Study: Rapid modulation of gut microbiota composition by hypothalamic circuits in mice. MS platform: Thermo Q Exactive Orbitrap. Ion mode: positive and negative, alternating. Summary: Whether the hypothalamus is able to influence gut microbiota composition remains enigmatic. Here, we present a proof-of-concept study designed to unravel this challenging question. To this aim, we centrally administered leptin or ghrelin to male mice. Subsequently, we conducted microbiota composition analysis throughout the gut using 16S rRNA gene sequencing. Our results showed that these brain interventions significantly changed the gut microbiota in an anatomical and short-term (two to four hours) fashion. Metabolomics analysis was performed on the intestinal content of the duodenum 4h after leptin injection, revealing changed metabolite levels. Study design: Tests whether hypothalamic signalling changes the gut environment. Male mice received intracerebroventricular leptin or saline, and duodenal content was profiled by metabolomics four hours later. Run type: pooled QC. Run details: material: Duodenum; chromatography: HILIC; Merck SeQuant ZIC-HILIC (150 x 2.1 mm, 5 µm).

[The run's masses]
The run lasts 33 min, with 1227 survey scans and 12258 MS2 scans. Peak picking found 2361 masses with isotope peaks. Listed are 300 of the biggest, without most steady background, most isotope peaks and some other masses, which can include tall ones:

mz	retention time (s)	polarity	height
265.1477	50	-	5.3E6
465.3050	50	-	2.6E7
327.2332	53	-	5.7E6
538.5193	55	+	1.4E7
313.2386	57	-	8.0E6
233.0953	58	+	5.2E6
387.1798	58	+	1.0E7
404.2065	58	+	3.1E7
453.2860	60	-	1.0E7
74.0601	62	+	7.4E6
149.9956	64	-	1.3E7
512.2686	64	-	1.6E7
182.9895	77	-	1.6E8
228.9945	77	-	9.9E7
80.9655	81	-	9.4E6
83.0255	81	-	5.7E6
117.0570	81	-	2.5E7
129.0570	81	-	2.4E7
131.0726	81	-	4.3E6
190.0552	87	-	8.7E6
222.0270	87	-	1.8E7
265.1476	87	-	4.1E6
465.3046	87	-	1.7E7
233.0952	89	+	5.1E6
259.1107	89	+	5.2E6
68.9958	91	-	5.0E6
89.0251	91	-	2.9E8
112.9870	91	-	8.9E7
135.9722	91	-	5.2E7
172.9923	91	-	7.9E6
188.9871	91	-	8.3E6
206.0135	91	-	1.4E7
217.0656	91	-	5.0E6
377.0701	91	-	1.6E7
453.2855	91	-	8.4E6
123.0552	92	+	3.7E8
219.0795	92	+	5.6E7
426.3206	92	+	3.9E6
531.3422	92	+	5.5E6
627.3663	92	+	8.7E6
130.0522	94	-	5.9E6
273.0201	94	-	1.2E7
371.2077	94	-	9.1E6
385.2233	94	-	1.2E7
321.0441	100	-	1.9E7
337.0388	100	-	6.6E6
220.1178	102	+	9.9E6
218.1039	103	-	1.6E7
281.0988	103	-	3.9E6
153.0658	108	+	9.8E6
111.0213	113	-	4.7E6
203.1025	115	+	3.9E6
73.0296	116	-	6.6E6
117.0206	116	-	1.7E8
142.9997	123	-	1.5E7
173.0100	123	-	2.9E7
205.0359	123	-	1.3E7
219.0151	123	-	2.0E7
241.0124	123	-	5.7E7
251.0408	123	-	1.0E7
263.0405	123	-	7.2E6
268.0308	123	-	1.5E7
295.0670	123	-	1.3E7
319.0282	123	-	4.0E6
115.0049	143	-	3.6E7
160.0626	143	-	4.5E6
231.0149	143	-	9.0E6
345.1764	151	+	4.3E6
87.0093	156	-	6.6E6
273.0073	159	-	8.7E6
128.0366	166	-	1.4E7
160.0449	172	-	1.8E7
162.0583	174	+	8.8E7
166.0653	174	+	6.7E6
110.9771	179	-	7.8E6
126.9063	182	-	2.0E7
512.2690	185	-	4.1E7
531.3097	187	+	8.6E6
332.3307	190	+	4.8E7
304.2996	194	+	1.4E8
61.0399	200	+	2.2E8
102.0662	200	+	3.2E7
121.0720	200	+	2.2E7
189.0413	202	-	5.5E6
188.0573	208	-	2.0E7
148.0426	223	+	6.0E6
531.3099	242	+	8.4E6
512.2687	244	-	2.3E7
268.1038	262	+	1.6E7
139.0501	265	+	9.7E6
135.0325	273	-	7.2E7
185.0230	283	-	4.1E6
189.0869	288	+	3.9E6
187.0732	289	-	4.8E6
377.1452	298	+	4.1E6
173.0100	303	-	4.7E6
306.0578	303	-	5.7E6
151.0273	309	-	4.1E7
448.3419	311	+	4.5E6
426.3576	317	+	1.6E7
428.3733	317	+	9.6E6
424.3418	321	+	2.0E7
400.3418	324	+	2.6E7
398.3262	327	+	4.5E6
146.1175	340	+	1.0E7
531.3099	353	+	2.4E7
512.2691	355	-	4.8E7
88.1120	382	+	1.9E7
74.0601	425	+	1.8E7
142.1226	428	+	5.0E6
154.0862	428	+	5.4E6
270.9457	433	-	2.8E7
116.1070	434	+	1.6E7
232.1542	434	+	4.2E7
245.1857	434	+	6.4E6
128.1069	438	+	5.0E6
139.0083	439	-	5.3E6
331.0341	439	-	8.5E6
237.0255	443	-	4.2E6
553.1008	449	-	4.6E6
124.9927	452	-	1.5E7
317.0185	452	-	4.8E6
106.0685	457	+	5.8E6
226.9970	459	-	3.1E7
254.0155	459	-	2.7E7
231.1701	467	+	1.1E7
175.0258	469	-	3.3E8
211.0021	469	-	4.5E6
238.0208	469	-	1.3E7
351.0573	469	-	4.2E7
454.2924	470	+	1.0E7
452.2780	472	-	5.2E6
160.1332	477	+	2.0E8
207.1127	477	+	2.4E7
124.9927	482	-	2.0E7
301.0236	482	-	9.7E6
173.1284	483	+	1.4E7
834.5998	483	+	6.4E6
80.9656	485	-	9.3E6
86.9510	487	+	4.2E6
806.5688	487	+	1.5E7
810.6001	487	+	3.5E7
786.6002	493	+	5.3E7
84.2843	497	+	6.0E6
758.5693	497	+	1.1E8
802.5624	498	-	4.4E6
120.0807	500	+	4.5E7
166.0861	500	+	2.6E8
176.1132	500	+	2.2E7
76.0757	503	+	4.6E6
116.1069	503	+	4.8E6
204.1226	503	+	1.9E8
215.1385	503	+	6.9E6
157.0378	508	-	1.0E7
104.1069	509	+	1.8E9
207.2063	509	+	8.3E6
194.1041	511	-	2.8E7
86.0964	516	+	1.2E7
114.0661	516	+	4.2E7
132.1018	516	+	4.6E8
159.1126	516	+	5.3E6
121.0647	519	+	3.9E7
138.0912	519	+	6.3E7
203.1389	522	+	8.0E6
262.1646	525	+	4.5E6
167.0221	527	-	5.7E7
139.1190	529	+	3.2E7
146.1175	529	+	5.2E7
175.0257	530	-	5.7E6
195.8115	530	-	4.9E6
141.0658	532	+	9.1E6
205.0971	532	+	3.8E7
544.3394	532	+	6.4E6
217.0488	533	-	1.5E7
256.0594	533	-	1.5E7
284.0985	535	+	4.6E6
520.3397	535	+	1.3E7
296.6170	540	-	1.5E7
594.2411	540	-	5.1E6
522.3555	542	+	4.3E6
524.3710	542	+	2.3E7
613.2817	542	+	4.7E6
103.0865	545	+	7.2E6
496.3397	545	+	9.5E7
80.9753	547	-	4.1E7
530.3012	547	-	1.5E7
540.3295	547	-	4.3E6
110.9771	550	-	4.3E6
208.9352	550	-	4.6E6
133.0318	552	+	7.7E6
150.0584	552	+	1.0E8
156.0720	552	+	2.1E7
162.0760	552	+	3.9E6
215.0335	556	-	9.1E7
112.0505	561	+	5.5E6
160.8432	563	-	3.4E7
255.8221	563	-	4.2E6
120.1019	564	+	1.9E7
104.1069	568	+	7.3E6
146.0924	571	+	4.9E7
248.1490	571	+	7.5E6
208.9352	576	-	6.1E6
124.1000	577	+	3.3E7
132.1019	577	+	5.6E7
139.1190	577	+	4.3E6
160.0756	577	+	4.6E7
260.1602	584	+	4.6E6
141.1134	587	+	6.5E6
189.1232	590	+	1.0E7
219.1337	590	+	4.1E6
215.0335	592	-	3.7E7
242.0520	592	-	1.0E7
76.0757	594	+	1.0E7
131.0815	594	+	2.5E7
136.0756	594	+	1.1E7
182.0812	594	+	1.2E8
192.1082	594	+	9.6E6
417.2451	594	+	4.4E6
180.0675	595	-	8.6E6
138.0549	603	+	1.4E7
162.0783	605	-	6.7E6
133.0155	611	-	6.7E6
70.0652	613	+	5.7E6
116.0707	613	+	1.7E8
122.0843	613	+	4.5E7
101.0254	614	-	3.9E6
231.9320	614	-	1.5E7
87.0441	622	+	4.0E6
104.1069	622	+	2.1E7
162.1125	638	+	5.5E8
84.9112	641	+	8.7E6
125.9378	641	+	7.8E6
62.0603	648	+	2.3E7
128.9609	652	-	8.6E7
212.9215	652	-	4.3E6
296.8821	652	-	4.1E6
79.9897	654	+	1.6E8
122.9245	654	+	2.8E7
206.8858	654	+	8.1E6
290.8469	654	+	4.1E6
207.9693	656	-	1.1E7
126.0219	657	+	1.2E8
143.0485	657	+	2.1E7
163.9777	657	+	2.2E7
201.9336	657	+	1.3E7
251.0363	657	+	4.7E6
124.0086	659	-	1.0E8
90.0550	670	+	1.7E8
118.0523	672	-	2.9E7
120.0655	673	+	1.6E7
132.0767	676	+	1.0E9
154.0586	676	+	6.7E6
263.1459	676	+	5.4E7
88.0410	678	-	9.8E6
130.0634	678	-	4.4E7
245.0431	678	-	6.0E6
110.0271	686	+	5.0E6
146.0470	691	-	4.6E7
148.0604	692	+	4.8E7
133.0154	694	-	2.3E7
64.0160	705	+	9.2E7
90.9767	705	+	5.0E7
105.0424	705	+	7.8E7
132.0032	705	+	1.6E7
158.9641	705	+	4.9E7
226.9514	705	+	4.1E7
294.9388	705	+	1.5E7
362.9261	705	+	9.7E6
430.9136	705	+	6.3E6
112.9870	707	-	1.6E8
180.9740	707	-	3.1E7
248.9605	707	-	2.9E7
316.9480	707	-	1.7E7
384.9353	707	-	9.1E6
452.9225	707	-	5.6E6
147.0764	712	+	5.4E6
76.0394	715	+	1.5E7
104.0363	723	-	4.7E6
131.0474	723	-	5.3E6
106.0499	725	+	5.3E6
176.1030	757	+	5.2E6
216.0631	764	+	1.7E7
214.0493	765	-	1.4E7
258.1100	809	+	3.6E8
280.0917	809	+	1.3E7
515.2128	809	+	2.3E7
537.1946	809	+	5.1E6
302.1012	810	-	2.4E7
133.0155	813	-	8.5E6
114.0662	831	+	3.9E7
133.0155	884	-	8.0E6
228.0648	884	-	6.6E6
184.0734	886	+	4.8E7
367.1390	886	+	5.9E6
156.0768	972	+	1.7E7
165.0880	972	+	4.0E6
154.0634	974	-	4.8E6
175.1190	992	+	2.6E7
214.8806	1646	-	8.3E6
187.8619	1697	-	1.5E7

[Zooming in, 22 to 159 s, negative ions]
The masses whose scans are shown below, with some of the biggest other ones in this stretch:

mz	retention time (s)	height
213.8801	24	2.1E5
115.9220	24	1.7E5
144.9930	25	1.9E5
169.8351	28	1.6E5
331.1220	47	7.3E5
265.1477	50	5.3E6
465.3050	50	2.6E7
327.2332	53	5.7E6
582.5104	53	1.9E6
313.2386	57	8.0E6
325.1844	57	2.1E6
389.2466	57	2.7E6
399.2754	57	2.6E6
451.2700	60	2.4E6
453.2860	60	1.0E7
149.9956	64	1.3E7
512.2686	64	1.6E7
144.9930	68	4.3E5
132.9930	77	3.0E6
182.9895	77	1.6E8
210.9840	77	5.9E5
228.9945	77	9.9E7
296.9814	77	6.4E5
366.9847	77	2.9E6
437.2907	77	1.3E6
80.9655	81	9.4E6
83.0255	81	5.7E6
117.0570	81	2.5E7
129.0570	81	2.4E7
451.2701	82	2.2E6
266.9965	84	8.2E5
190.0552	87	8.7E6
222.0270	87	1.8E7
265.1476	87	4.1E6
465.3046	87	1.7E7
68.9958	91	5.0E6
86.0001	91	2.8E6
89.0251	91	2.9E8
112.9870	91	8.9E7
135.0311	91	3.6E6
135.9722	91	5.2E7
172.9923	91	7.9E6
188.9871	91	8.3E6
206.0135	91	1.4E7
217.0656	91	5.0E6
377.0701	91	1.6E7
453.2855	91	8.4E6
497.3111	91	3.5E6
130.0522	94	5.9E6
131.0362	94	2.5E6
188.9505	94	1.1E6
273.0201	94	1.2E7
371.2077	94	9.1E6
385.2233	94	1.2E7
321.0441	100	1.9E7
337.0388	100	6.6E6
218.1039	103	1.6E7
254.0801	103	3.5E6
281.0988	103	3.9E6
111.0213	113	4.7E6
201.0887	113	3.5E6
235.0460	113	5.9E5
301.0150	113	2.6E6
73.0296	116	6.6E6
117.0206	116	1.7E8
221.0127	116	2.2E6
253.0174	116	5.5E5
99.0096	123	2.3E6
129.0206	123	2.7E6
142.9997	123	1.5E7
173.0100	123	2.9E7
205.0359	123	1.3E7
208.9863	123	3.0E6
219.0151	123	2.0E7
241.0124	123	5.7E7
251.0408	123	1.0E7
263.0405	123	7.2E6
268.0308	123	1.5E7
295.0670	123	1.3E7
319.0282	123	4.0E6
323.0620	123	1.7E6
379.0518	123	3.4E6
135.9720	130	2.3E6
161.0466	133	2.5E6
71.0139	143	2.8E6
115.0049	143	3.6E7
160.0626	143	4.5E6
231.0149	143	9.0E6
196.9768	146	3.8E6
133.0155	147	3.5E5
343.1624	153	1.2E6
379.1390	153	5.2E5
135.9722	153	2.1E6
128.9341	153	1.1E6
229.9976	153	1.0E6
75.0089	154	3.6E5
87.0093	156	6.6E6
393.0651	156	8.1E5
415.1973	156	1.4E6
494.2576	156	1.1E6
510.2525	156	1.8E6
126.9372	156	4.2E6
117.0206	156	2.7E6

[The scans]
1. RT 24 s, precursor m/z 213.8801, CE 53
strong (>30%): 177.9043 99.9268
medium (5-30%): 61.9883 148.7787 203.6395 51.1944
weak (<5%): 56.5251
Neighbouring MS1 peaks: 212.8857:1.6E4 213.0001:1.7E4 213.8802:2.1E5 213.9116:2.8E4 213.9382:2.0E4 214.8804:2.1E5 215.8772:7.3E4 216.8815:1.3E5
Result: Likely inorganic or metal-containing ion. (p = 0.80)

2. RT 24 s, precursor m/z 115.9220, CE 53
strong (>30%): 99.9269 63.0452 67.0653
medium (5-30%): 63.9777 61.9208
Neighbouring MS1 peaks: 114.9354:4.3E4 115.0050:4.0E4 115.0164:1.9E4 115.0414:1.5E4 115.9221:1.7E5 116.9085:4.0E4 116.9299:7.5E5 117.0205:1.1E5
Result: Likely inorganic or metal-containing ion. (p = 0.65)

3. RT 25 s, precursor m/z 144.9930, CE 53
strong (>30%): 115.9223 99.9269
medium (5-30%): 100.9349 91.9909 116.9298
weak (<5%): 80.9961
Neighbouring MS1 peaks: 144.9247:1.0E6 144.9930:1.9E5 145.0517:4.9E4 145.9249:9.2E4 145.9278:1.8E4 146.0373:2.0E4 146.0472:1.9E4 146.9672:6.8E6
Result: Likely inorganic or metal-containing ion. (p = 0.80) The spectrum may be mixed.

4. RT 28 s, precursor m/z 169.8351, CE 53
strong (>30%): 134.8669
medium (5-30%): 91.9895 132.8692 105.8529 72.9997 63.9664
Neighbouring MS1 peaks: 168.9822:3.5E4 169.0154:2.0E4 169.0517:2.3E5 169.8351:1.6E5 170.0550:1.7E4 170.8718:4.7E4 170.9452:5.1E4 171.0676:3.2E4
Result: Likely inorganic or metal-containing ion. (p = 0.80)

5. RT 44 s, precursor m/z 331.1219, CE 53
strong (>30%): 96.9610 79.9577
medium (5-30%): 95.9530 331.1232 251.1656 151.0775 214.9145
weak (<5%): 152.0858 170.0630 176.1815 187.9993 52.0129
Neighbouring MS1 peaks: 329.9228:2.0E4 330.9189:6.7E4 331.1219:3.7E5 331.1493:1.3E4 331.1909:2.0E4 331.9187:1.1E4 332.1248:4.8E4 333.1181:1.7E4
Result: Ion C15H23O6S-, likely [M-H]- of C15H24O6S; structure open. (p = 0.95).
Fragment ions:
96.9610 = HO4S-
151.0775 = C9H11O2-
251.1656 = C15H23O3- (SO3 lost)
331.1232 = C15H23O6S- (precursor)

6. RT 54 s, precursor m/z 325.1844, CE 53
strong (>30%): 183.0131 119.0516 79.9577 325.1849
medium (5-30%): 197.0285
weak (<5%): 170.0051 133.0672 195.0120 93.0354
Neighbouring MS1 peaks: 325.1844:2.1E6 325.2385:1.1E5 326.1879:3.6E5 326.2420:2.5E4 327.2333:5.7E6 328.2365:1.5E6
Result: Ion C18H29O3S-, likely [M-H]- of C18H30O3S; structure open. (p = 0.98). Likely class: Benzene and substituted derivatives.
Fragment ions:
183.0131 = C8H7O3S-
197.0285 = C9H9O3S-
325.1849 = C18H29O3S- (precursor)
Candidates for C18H30O3S [M-H]-, with the chance of each:
4-dodecan-3-ylbenzenesulfonic acid, CCCCCCCCCC(CC)c1ccc(S(=O)(=O)O)cc1, p=0.14
2-dodecan-3-ylbenzenesulfonic acid, CCCCCCCCCC(CC)c1ccccc1S(=O)(=O)O, p=0.05
4-dodecan-2-ylbenzenesulfonic acid, CCCCCCCCCCC(C)c1ccc(S(=O)(=O)O)cc1, p=0.05
not listed, p=0.76

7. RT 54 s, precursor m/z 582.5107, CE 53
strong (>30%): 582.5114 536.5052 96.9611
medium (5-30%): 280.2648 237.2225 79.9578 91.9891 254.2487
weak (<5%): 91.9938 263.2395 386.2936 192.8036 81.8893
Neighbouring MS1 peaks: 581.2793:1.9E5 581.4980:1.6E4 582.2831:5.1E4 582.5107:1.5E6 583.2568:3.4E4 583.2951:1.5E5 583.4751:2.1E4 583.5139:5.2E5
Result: Ion formula C35H68NO5-; adduct and structure open. (p = 1.00).
Fragment ions:
237.2225 = C16H29O-
254.2487 = C16H32NO-
280.2648 = C18H34NO-
536.5052 = C34H66NO3- (CH2O2 lost)
582.5114 = C35H68NO5- (precursor)

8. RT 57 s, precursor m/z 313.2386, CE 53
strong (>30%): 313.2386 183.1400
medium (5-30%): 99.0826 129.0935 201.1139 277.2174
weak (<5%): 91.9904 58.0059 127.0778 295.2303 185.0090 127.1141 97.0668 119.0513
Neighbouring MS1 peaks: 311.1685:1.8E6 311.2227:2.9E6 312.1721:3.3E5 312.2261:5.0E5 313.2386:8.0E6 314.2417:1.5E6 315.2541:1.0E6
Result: Ion formula C18H33O4-; adduct and structure open. (p = 1.00). Likely class: Fatty Acyls.
Fragment ions:
97.0668 = C6H9O-
99.0826 = C6H11O-
119.0513 = C8H7O-
183.1400 = C11H19O2-
201.1139 = C10H17O4-
277.2174 = C18H29O2- (2 H2O lost)
313.2386 = C18H33O4- (precursor)

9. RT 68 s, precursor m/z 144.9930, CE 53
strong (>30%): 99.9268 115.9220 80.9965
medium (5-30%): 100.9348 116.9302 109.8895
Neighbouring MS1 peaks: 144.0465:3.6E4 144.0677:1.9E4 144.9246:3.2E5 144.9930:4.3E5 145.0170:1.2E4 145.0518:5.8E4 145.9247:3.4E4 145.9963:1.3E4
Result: Likely inorganic or metal-containing ion. (p = 0.80)

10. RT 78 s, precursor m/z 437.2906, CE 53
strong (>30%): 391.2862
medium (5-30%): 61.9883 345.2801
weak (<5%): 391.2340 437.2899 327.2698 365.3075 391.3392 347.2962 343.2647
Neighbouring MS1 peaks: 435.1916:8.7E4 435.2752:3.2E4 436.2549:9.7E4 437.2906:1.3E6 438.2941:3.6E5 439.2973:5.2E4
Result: [M+HCOO]-, C24H40O4, CC(CCC(=O)O)C1CCC2C3CCC4CC(O)CCC4(C)C3CC(O)C12C, Deoxycholic acid [level 2] The spectrum does not separate it from Isodeoxycholic acid (CC(CCC(=O)O)C1CCC2C3C(O)CC4CCCCC4(C)C3CC(O)C12C).
Fragment ions:
327.2698 = C23H35O-
343.2647 = C23H35O2- (C2H6O4 lost)
345.2801 = C23H37O2- (C2H4O4 lost)
347.2962 = C23H39O2- (C2H2O4 lost)
391.2862 = C24H39O4- (CH2O2 lost)
437.2899 = C25H41O6- (precursor)

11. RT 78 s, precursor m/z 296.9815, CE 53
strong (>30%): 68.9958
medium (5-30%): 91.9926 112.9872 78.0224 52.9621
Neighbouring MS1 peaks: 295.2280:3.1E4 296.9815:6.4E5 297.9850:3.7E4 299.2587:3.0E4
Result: Ion formula C5H4F6NaO6-; adduct and structure open. This ion alone may not settle the call. (p = 0.96)

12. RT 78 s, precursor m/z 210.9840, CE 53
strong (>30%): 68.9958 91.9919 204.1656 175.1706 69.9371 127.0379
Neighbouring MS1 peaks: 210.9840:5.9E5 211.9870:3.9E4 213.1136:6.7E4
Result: Ion formula C4HF6O3-; adduct and structure open. This ion alone may not settle the call. (p = 0.95).
Fragment ions:
68.9958 = CF3-

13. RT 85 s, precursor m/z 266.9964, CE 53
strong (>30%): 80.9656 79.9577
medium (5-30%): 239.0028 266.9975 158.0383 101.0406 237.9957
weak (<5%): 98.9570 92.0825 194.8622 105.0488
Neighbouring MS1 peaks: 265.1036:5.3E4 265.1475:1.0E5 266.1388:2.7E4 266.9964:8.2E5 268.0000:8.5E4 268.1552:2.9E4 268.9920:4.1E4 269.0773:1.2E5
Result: Ion C11H7O6S-, likely [M-H]- of C11H8O6S; structure open. (p = 0.99). Likely class: Naphthalenes.
Fragment ions:
80.9656 = HO3S-
101.0406 = C8H5-
239.0028 = C10H7O5S- (CO lost)
266.9975 = C11H7O6S- (precursor)

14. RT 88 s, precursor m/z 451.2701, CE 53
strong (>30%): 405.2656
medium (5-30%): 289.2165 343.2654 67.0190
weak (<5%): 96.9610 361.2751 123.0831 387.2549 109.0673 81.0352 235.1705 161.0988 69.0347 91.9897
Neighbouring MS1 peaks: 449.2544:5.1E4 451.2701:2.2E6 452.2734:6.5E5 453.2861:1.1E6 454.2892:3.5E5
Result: Ion formula C25H39O7-; adduct and structure open. (p = 1.00).
Fragment ions:
67.0190 = C4H3O-
343.2654 = C23H35O2-
361.2751 = C23H37O3- (C2H2O4 lost)
405.2656 = C24H37O5- (CH2O2 lost)

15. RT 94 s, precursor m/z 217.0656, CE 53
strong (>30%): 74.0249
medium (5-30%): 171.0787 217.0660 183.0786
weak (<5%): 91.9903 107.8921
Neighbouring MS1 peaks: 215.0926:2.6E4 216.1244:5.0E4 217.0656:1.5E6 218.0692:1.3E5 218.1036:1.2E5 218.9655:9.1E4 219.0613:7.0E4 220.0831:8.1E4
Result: Ion C8H13N2O3S-, likely [M-H]- of C8H14N2O3S; structure open. (p = 0.98).
Fragment ions:
74.0249 = C2H4NO2-
183.0786 = C8H11N2O3- (H2S lost)
217.0660 = C8H13N2O3S- (precursor)
Candidates for C8H14N2O3S [M-H]-, with the chance of each:
CC1(C)SCNC1C(=O)NCC(=O)O (in silico), p=0.15
not listed, p=0.85

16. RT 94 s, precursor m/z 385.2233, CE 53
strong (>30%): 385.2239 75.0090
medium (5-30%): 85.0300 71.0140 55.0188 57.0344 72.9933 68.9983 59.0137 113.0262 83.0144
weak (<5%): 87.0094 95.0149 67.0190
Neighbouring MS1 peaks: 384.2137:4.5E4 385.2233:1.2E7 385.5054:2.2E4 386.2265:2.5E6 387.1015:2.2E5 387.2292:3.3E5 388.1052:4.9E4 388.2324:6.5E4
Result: Best ion formula, uncertain: C20H33O7-. (p = 0.67).
Fragment ions:
55.0188 = C3H3O-
57.0344 = C3H5O-
59.0137 = C2H3O2-
67.0190 = C4H3O-
68.9983 = C3HO2-
71.0140 = C3H3O2-
72.9933 = C2HO3-
75.0090 = C2H3O3-
83.0144 = C4H3O2-
85.0300 = C4H5O2-
87.0094 = C3H3O3-
95.0149 = C5H3O2-
385.2239 = C20H33O7- (precursor)

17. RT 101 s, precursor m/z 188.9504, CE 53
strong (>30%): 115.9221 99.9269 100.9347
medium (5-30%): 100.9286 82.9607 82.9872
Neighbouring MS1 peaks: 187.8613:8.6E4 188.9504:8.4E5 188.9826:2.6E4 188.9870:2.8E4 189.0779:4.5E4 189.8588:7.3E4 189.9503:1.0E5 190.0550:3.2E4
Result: Likely inorganic or metal-containing ion. (p = 0.80)

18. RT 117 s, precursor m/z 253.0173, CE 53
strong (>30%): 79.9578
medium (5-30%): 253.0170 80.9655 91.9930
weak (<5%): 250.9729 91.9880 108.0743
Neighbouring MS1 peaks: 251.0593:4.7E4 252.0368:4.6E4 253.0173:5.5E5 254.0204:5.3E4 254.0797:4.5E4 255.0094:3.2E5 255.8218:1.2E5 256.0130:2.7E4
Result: Ion C11H9O5S-, likely [M-H]- of C11H10O5S; structure open. (p = 0.98).
Fragment ions:
80.9655 = HO3S-
253.0170 = C11H9O5S- (precursor)
Candidates for C11H10O5S [M-H]-, with the chance of each:
menadione sulfonic acid, CC1(S(=O)(=O)O)CC(=O)c2ccccc2C1=O, p=0.21
not listed, p=0.79

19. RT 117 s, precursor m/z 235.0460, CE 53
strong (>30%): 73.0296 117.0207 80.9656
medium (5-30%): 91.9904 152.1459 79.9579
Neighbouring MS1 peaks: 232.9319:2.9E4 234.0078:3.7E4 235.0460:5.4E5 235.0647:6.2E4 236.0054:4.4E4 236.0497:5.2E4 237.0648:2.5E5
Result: Ion formula C8H11O8-; adduct and structure open. (p = 0.98).
Fragment ions:
73.0296 = C3H5O2-

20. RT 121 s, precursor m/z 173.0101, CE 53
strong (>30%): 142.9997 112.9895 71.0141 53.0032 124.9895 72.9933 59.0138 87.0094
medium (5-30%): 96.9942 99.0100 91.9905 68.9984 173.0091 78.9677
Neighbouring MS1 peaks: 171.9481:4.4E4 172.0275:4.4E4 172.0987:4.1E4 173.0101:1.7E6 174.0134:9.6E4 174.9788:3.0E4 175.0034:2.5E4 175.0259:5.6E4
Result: Ion formula C6H5O6-; adduct and structure open. (p = 0.92).
Fragment ions:
53.0032 = C3HO-
59.0138 = C2H3O2-
68.9984 = C3HO2-
71.0141 = C3H3O2-
72.9933 = C2HO3-
87.0094 = C3H3O3- (C3H2O3 lost)
142.9997 = C5H3O5- (CH2O lost)
173.0091 = C6H5O6- (precursor)

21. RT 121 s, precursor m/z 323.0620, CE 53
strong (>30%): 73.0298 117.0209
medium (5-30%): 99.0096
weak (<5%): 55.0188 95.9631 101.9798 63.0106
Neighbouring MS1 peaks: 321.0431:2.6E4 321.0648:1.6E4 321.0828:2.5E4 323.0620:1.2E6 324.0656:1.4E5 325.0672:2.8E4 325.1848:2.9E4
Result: Ion formula C11H15O11-; adduct and structure open. This ion alone may not settle the call. (p = 0.93).
Fragment ions:
73.0298 = C3H5O2-
99.0096 = C4H3O3-

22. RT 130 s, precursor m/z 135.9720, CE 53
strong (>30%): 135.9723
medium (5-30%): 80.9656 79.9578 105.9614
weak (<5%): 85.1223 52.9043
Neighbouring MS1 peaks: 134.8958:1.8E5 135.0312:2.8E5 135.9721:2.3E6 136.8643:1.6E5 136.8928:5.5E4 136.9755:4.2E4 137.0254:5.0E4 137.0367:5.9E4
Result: Likely inorganic or metal-containing ion. (p = 0.65)

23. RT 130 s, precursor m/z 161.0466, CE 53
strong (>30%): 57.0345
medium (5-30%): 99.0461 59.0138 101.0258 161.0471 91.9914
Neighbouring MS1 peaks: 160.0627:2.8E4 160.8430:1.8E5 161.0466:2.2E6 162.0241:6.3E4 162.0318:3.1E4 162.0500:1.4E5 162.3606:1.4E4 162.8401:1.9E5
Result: Ion formula C6H9O5-; adduct and structure open. (p = 0.91).
Fragment ions:
57.0345 = C3H5O-
59.0138 = C2H3O2-
99.0461 = C5H7O2- (CH2O3 lost)
161.0471 = C6H9O5- (precursor)

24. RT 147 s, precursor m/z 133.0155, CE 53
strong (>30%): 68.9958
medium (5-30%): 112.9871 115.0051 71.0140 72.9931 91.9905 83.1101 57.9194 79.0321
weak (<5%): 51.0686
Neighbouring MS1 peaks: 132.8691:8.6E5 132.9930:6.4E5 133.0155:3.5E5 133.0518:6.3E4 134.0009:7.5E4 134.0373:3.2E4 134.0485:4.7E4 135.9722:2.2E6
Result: Fragments with one fitting formula: 72.9931 C2HO3-, 71.0140 C3H3O2-. The spectrum may be mixed.

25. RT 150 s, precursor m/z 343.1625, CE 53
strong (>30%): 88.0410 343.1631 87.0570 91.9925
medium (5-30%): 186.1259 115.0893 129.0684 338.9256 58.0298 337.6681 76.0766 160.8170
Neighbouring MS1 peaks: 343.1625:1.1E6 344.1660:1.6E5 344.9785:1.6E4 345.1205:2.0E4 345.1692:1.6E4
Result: [M-H]- of C14H24N4O6; a weak lead is CC(=O)NC(C)C(=O)NC(C)C(=O)NC(C)C(=O)NC(C)C(=O)O or something close to it. (p = 0.67).
Fragment ions:
58.0298 = C2H4NO-
76.0766 = C3H10NO-
87.0570 = C3H7N2O-
88.0410 = C3H6NO2-
186.1259 = C8H16N3O2-
343.1631 = C14H23N4O6- (precursor)

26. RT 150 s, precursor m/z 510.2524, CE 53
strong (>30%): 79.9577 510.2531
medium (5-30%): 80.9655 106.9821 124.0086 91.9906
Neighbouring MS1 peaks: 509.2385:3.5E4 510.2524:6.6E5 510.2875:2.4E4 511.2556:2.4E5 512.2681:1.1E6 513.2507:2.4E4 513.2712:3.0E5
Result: Best ion formula, uncertain: C26H40NO7S-. (p = 0.68).
Fragment ions:
80.9655 = HO3S-
510.2531 = C26H40NO7S- (precursor)

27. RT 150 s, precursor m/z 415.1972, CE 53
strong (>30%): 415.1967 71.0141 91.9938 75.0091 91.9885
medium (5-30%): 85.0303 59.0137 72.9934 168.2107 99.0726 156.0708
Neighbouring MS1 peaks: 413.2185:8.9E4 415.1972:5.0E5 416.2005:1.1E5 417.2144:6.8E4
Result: Ion C20H31O9-, likely [M-H]- of C20H32O9; structure open. (p = 0.89).
Fragment ions:
59.0137 = C2H3O2-
71.0141 = C3H3O2-
72.9934 = C2HO3-
75.0091 = C2H3O3-
85.0303 = C4H5O2-
415.1967 = C20H31O9- (precursor)

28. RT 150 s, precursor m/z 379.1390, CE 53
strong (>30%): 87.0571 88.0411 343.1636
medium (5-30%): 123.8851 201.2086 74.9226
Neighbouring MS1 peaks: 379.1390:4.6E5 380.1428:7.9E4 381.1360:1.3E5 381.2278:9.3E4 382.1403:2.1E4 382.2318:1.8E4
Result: Comes out with scan 25, and together they fit one molecule, C14H24N4O6, as [M-H]- there and [M+Cl]- here. [M+Cl]- of C14H24N4O6; a weak lead is CC(=O)NC(C)C(=O)NC(C)C(=O)NC(C)C(=O)NC(C)C(=O)O or something close to it. This ion alone may not settle the call. (p = 0.62).
Fragment ions:
87.0571 = C3H7N2O-
88.0411 = C3H6NO2-
343.1636 = C14H23N4O6- (HCl lost)

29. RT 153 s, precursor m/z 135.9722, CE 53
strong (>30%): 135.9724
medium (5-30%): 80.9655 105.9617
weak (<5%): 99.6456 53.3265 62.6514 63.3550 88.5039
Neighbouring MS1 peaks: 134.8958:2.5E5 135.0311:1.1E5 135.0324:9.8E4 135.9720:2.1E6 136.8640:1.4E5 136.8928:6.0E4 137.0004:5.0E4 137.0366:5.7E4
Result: Likely inorganic or metal-containing ion. A better scan would help confirm this. (p = 0.78)

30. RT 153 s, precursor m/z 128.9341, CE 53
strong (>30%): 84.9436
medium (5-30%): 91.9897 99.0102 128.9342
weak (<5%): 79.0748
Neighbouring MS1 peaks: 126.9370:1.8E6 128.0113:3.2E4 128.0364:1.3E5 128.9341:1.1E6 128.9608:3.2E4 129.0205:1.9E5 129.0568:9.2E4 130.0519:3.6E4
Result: Likely inorganic or metal-containing ion. A better scan would help confirm this. (p = 0.78)

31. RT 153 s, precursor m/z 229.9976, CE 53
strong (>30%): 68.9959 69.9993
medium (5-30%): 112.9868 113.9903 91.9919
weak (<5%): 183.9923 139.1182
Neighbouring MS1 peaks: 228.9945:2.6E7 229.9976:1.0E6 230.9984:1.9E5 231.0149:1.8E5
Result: Ion formula C4H3F6O4-; adduct and structure open. The selected precursor is its M+1 isotope peak. (p = 0.91)

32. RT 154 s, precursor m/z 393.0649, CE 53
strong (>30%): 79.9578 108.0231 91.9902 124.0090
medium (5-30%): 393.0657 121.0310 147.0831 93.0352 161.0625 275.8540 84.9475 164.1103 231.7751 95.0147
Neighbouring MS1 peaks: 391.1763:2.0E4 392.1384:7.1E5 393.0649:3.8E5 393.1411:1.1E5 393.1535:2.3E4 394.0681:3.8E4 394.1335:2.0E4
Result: Ion C18H17O8S-, likely [M-H]- of C18H18O8S; structure open. (p = 0.72).
Fragment ions:
93.0352 = C6H5O-
95.0147 = C5H3O2-
393.0657 = C18H17O8S- (precursor)
Candidates for C18H18O8S [M-H]-, with the chance of each:
O=C1OCC(Cc2cccc(O)c2)C1Cc1cc(O)ccc1OS(=O)(=O)O (in silico), p=0.09
O=C1OCC(Cc2cc(O)ccc2OS(=O)(=O)O)C1Cc1cccc(O)c1 (in silico), p=0.03
not listed, p=0.88

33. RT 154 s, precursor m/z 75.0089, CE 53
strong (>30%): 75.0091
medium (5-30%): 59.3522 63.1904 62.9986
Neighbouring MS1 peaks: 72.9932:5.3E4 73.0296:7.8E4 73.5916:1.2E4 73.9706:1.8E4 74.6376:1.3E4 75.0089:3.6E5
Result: Ion formula C2H3O3-; adduct and structure open. A better scan would help confirm this.

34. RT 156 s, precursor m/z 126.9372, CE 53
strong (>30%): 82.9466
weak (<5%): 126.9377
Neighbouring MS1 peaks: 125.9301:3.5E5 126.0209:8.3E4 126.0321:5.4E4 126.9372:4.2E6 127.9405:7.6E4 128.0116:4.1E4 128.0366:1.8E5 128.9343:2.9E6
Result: Likely inorganic or metal-containing ion. (p = 0.65)

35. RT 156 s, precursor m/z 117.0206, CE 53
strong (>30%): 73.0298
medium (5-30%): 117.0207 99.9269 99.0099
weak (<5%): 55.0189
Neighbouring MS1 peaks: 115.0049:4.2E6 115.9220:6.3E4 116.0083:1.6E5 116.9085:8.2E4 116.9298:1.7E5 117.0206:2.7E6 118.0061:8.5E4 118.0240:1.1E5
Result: Neutral losses: CO2 to 73.0298. Fragments with one fitting formula: 73.0298 C3H5O2-.

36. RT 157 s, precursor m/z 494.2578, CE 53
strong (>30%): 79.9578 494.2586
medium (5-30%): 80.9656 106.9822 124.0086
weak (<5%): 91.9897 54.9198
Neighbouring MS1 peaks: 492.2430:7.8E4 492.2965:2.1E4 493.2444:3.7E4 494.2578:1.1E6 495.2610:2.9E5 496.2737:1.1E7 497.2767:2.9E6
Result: Ion C26H40NO6S-, likely [M-H]- of C26H41NO6S; structure open. (p = 0.88). Likely class: Steroids and steroid derivatives.
Fragment ions:
80.9656 = HO3S-
494.2586 = C26H40NO6S- (precursor)
Candidates for C26H41NO6S [M-H]-, with the chance of each:
CC(=CCC(=O)NCCS(=O)(=O)O)C1CCC2C3C(O)CC4CC(=O)CCC4(C)C3CCC12C, p=0.06
CC(CCC(=O)NCCS(=O)(=O)O)C1CCC2C3C=CC4CC(=O)CCC4(C)C3CC(O)C12C (in silico), p=0.04
not listed, p=0.90

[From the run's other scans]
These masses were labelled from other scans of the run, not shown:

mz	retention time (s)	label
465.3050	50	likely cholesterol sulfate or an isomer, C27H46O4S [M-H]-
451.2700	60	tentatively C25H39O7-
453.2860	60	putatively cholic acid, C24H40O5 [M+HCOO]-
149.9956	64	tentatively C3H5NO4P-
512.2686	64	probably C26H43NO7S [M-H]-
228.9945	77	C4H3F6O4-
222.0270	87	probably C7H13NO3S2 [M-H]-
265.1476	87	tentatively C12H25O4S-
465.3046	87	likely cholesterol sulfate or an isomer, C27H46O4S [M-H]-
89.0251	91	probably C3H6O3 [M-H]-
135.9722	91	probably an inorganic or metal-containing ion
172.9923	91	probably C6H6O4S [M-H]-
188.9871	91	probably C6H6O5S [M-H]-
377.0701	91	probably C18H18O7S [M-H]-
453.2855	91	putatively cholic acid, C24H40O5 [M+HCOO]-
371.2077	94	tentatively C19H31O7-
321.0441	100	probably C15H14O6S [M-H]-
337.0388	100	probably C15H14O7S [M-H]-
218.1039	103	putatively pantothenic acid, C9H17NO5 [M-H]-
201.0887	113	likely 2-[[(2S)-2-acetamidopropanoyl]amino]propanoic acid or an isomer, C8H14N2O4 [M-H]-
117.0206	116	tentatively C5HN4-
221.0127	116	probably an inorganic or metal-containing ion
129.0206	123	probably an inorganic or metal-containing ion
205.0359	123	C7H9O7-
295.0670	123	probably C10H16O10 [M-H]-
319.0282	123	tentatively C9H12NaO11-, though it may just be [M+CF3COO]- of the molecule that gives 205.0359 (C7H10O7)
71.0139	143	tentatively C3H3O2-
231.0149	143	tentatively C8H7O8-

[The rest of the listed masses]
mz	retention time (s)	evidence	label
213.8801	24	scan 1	probably an inorganic or metal-containing ion
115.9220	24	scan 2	probably an inorganic or metal-containing ion
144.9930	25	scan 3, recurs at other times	probably an inorganic or metal-containing ion (perhaps background, or a peak's tail)
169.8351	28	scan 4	probably an inorganic or metal-containing ion
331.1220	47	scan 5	probably C15H24O6S [M-H]-
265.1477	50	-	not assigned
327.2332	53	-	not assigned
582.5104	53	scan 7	C35H68NO5-
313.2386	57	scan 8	C18H33O4-
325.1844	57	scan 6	probably C18H30O3S [M-H]-
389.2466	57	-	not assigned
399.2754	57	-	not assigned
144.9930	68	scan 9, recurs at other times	probably an inorganic or metal-containing ion (perhaps background, or a peak's tail)
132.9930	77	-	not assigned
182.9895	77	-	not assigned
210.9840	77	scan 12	probably C4HF6O3-
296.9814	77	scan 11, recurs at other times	probably C5H4F6NaO6- (perhaps background, or a peak's tail)
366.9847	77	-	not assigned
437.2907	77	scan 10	putatively Deoxycholic acid or an isomer, C24H40O4 [M+HCOO]-
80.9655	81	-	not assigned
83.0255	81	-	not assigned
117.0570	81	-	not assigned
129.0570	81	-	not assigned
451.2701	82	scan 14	C25H39O7-
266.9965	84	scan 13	probably C11H8O6S [M-H]-
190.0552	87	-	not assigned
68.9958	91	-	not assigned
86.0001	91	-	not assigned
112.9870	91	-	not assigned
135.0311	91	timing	probably [M+HCOO]- of the molecule that gives 89.0251 (C3H6O3)
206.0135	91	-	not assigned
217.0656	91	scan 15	probably C8H14N2O3S [M-H]-
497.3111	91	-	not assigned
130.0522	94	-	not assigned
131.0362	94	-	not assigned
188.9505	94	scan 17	probably an inorganic or metal-containing ion
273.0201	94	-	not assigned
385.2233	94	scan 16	tentatively C20H33O7-
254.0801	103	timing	probably [M+Cl]- of the molecule that gives 218.1039 (putatively pantothenic acid)
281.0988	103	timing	probably [M+NO3]- of the molecule that gives 218.1039 (putatively pantothenic acid)
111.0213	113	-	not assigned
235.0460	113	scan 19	C8H11O8-
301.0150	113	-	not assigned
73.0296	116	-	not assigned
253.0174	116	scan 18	probably C11H10O5S [M-H]-
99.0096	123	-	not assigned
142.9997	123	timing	probably an in-source fragment of the molecule that gives 173.0100 (C6H6O6)
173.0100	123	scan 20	C6H5O6-, which with 219.0151, 208.9863 and 142.9997 fits [M-H]- of C6H6O6
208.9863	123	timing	probably [M+Cl]- of the molecule that gives 173.0100 (C6H6O6)
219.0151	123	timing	probably [M+HCOO]- of the molecule that gives 173.0100 (C6H6O6)
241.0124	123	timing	probably [M+Cl]- of the molecule that gives 205.0359 (C7H10O7)
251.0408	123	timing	probably [M+HCOO]- of the molecule that gives 205.0359 (C7H10O7)
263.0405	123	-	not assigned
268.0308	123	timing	probably [M+NO3]- of the molecule that gives 205.0359 (C7H10O7)
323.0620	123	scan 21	probably C11H15O11-
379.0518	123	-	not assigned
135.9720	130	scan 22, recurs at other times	probably an inorganic or metal-containing ion (perhaps background, or a peak's tail)
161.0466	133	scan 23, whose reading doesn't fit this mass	not assigned
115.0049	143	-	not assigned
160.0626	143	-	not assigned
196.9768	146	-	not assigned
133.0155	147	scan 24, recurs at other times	not assigned (perhaps background, or a peak's tail)
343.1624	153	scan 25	tentatively CC(=O)NC(C)C(=O)NC(C)C(=O)NC(C)C(=O)NC(C)C(=O)O or an isomer, C14H24N4O6 [M-H]-
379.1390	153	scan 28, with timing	probably [M+Cl]- of the molecule that gives 343.1624 (C14H24N4O6)
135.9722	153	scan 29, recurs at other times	probably an inorganic or metal-containing ion (perhaps background, or a peak's tail)
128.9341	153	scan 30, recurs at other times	probably an inorganic or metal-containing ion (perhaps background, or a peak's tail)
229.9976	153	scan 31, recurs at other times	perhaps an isotope peak of C4H3F6O4- (perhaps background, or a peak's tail)
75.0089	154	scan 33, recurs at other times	probably C2H3O3- (perhaps background, or a peak's tail)
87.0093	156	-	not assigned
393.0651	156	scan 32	probably C18H18O8S [M-H]-
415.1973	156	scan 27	probably C20H32O9 [M-H]-
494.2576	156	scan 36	probably C26H41NO6S [M-H]-
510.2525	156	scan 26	tentatively C26H40NO7S-
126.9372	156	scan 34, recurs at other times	probably an inorganic or metal-containing ion (perhaps background, or a peak's tail)
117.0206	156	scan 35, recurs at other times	not assigned (perhaps background, or a peak's tail)

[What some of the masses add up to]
- At 91 s, 2 masses probably come from one molecule, C3H6O3: 89.0251 [M-H]- and 135.0311 [M+HCOO]-.
- At 103 s, 3 masses probably come from one molecule, putatively pantothenic acid (C9H17NO5): 218.1039 [M-H]-, 254.0801 [M+Cl]- and 281.0988 [M+NO3]-.
- At 123 s, 4 masses probably come from one molecule, C6H6O6: 173.0100 [M-H]-, 219.0151 [M+HCOO]-, 208.9863 [M+Cl]- and 142.9997 fragment.
- At 123 s, 4 masses probably come from one molecule, C7H10O7: 205.0359 [M-H]-, 251.0408 [M+HCOO]-, 241.0124 [M+Cl]- and 268.0308 [M+NO3]-.
- At 153 s, 2 masses probably come from one molecule, tentatively CC(=O)NC(C)C(=O)NC(C)C(=O)NC(C)C(=O)NC(C)C(=O)O or an isomer (C14H24N4O6): 343.1624 [M-H]- and 379.1390 [M+Cl]-.